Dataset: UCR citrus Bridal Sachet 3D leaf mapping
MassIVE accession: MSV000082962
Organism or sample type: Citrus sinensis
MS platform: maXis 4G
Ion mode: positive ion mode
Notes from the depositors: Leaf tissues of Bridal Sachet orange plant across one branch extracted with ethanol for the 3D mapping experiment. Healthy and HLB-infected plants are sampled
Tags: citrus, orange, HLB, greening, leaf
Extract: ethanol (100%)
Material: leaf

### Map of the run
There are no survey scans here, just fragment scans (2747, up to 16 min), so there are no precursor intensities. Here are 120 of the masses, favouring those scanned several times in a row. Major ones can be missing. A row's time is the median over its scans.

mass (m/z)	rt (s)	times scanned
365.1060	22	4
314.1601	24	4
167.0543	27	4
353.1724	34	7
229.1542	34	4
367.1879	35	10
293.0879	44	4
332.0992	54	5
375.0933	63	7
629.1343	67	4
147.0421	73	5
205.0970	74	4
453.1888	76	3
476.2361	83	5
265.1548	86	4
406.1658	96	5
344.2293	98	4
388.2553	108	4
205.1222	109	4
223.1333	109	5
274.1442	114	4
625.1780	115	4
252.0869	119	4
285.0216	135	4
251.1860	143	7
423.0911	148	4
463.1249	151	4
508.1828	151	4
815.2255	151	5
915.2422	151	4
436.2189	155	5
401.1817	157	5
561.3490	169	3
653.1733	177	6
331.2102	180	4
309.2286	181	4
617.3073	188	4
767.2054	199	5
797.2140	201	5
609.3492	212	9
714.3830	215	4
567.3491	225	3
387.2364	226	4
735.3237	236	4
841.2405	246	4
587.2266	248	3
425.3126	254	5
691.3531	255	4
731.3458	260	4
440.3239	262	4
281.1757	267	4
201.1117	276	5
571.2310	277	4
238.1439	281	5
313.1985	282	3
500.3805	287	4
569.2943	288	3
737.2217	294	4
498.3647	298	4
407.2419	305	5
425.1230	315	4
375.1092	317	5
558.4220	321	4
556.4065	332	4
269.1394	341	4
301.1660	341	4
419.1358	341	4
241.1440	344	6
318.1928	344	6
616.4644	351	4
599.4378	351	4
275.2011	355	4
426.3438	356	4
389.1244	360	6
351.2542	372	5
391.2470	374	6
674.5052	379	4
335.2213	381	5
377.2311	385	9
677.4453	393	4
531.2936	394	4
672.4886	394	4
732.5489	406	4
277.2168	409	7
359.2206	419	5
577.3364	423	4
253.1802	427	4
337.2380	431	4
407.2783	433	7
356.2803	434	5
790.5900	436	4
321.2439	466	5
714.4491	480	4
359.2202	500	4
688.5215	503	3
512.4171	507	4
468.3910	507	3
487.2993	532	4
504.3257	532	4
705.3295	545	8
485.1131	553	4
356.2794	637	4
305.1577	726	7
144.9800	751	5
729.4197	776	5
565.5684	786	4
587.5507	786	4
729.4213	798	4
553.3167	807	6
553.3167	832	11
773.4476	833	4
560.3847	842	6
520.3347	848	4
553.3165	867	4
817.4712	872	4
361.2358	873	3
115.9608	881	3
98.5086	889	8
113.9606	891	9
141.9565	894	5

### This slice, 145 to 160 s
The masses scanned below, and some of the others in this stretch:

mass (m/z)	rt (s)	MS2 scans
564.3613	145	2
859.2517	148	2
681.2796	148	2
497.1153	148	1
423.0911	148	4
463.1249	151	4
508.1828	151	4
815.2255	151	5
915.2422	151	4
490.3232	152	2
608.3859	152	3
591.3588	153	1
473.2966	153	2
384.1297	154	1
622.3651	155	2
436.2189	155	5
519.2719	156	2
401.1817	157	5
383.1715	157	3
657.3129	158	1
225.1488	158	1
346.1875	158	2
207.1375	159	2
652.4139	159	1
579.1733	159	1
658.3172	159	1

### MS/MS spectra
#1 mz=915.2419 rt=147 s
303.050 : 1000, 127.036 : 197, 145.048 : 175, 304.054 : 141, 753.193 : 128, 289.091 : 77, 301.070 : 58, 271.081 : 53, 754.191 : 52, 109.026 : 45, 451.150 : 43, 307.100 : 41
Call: Likely formula C39H46O25 ([M+H]+, ion C39H47O25+).
Assigned peaks: 451.150 C29H23O5+ | 307.100 C12H19O9+ | 303.050 C15H11O7+ | 301.070 C16H13O6+ | 289.091 C12H17O8+ | 271.081 C12H15O7+

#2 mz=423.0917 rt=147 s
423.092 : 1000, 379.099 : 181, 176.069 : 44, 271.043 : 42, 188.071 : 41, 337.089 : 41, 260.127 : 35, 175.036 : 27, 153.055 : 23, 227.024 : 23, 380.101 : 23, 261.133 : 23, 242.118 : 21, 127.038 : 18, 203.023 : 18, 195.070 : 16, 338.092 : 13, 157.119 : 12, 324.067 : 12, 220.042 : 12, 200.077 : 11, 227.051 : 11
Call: Precursor loses CO2 to 379.099, C3H2O3 to 337.089.

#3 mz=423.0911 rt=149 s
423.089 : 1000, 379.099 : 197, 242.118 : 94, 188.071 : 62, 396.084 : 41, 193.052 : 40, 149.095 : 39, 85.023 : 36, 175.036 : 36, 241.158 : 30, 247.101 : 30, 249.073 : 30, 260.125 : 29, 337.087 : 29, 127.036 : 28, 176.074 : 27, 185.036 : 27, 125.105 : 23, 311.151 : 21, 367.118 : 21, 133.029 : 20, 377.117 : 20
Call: Ion formula probably C17H20NaO11+. This scan alone may not settle the call.

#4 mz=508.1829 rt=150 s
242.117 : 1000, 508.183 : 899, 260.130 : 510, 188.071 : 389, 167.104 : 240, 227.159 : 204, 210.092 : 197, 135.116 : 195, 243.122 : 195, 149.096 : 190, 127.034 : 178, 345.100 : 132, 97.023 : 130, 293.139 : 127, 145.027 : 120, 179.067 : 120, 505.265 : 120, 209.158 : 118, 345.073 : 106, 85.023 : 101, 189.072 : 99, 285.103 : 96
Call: Likely formula C24H29NO11 ([M+H]+, ion C24H30NO11+). This scan alone may not settle the call.
Assigned peaks: 508.183 precursor | 345.100 C21H15NO4+• | 345.073 C21H13O5+ | 293.139 C16H21O5+ | 242.117 C15H16NO2+ | 210.092 C14H12NO+ | 188.071 C11H10NO2+ | 149.096 C10H13O+ | 145.027 C9H5O2+ | 135.116 C10H15+

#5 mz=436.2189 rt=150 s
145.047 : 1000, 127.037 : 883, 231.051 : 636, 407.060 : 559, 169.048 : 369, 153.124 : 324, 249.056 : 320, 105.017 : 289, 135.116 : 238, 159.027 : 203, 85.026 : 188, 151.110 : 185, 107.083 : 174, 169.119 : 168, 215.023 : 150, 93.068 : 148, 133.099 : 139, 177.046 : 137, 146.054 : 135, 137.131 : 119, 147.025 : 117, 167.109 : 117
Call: Ion formula probably C19H34NO10+. This scan alone may not settle the call. Much of the strong signal is not assigned to this ion.

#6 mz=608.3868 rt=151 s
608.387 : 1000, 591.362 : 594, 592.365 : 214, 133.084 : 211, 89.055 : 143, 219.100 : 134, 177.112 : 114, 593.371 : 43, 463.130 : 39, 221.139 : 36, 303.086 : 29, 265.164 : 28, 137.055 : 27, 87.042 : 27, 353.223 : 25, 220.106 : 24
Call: Ion formula probably C26H58NO14+. This scan alone may not settle the call.

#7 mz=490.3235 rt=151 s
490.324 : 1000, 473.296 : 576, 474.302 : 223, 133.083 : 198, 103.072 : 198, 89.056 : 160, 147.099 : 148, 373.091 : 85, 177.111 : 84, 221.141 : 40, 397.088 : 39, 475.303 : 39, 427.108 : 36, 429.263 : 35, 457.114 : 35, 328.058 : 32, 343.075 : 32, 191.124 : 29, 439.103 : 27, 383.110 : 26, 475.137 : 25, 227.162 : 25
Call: Ion formula probably C21H48NO11+. This scan alone may not settle the call.

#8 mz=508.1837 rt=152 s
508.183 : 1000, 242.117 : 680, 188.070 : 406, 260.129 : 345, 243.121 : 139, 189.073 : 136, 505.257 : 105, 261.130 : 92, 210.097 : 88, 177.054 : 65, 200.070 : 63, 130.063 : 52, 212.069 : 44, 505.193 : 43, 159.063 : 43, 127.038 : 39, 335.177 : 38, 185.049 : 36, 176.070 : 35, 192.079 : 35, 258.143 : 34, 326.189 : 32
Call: Likely formula C24H29NO11 ([M+H]+, ion C24H30NO11+). Likely class: Quinolines and derivatives.
Assigned peaks: 508.183 precursor | 242.117 C15H16NO2+ | 212.069 C13H10NO2+ | 210.097 C7H16NO6+ | 200.070 C12H10NO2+ | 188.070 C11H10NO2+ | 177.054 C10H9O3+ | 176.070 C10H10NO2+ | 127.038 C6H7O3+

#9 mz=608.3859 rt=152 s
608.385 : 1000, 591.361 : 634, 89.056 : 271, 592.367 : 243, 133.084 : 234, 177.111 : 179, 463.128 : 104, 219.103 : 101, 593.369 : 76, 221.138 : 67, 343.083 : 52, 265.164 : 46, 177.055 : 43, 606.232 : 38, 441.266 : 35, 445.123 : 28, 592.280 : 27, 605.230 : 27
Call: Ion formula probably C26H58NO14+. This scan alone may not settle the call.

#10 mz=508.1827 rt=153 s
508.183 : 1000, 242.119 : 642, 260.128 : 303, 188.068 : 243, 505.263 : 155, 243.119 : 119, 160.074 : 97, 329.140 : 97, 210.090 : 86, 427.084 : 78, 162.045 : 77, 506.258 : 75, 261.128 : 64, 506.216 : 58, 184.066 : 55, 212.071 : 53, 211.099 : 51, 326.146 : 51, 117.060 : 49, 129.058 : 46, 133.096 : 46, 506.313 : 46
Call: Composition C24H30NO11+; not identified further. This scan alone may not settle the call.

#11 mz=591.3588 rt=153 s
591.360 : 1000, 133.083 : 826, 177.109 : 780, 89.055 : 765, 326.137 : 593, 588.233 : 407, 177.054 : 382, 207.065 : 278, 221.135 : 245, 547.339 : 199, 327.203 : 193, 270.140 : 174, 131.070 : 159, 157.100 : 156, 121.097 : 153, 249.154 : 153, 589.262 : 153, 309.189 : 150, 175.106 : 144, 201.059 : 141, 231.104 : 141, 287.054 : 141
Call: Ion formula probably C26H55O14+. This scan alone may not settle the call. Much of the strong signal is not assigned to this ion.

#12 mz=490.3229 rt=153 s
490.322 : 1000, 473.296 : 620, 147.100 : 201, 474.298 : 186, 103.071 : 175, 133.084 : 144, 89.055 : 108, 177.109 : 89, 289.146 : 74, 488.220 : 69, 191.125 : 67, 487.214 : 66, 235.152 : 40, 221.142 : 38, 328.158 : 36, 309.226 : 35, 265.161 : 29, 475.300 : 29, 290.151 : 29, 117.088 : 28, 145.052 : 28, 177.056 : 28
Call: Ion formula probably C21H48NO11+. This scan alone may not settle the call.

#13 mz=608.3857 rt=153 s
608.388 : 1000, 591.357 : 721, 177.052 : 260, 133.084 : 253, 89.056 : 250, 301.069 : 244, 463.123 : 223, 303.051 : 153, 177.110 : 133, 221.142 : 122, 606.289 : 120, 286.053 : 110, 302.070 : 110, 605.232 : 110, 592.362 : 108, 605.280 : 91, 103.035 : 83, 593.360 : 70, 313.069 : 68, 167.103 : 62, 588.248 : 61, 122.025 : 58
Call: [M+NH4]+ of C26H54O14, probably HO-PEG13-OH, OCCOCCOCCOCCOCCOCCOCCOCCOCCOCCOCCOCCOCCO.

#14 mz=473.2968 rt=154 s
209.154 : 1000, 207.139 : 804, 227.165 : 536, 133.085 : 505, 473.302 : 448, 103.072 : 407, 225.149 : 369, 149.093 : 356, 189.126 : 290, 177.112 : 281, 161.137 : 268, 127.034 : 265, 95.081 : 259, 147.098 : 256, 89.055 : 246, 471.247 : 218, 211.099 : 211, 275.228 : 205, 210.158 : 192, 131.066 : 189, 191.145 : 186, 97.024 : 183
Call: Ion formula probably C21H45O11+. This scan alone may not settle the call.

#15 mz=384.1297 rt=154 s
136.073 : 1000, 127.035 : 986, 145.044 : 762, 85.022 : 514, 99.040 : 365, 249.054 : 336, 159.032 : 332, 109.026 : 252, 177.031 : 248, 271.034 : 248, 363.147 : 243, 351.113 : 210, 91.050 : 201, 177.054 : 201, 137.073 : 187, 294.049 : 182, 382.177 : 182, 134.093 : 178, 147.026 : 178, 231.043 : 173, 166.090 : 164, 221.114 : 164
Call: Composition C17H22NO9+; not identified further. This scan alone may not settle the call. Much of the strong signal is not assigned to this ion.

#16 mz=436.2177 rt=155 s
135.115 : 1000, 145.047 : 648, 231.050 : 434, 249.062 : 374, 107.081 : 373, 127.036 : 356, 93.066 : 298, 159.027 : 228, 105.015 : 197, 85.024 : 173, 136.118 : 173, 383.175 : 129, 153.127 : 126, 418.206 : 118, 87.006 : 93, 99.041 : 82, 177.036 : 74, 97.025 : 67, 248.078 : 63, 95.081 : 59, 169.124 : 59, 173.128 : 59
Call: Composition C19H34NO10+; not identified further. This scan alone may not settle the call. Much of the strong signal is not assigned to this ion.

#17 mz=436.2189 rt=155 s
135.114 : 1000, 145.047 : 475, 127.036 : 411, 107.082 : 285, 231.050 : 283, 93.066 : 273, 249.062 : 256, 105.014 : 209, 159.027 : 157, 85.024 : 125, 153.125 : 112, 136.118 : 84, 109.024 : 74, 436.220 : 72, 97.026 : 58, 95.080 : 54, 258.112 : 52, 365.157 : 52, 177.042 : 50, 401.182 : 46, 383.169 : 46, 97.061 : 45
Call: Composition C19H34NO10+; not identified further. This scan alone may not settle the call. Much of the strong signal is not assigned to this ion.

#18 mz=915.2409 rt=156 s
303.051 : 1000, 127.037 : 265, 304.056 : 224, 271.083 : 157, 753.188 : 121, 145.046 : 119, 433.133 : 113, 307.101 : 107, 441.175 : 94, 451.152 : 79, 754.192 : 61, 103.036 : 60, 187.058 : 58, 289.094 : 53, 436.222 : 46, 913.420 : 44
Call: Ion formula probably C39H47O25+. This scan alone may not settle the call.

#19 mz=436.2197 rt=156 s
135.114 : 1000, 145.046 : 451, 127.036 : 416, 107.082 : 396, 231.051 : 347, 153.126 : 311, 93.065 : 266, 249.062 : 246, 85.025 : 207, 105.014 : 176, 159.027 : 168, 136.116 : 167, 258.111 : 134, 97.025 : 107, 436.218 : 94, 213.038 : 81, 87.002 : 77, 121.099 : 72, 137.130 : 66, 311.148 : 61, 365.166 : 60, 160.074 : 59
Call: Composition C19H34NO10+; not identified further. This scan alone may not settle the call. Much of the strong signal is not assigned to this ion.

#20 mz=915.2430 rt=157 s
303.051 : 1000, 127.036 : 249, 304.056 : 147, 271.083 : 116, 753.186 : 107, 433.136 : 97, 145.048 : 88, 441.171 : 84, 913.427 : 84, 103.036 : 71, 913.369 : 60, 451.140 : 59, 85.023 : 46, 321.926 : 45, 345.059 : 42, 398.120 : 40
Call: Ion formula probably C39H47O25+. This scan alone may not settle the call.

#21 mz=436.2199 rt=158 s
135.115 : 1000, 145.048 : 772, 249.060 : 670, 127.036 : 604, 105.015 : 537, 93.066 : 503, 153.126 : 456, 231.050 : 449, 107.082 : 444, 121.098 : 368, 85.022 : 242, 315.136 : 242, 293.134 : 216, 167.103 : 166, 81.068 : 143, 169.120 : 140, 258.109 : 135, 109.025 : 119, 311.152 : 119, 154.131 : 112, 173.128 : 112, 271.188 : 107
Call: Likely formula C19H30O10 ([M+NH4]+, ion C19H34NO10+).

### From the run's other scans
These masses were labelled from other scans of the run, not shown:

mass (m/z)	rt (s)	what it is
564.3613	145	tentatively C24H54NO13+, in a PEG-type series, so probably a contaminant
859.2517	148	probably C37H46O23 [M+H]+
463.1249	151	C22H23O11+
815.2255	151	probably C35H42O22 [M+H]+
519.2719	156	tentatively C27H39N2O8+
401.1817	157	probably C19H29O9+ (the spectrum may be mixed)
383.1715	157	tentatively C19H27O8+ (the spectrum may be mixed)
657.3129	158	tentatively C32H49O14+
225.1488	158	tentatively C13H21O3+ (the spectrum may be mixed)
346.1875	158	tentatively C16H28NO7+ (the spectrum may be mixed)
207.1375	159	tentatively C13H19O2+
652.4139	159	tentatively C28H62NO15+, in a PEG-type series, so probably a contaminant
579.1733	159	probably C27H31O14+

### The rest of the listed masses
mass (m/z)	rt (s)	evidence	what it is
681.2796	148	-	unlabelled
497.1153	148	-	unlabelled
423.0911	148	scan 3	tentatively C17H20NaO11+
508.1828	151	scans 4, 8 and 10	probably C24H29NO11 [M+H]+
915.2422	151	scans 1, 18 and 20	probably C39H46O25 [M+H]+
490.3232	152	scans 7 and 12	tentatively C21H48NO11+, in a PEG-type series, so probably a contaminant
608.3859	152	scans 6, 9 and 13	likely HO-PEG13-OH, C26H54O14 [M+NH4]+, usually a lab contaminant
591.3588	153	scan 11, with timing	probably [M+H]+ of the molecule that gives 608.3859 (likely HO-PEG13-OH), usually a lab contaminant
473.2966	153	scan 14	tentatively C21H45O11+, in a PEG-type series, so probably a contaminant
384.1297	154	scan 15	probably C17H22NO9+ (the spectrum may be mixed)
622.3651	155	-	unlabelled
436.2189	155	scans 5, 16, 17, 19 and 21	probably C19H30O10 [M+NH4]+
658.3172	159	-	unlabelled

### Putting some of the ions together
- At 152 s, 2 masses probably come from one molecule, likely HO-PEG13-OH (C26H54O14), usually a lab contaminant: 608.3859 [M+NH4]+ and 591.3588 [M+H]+.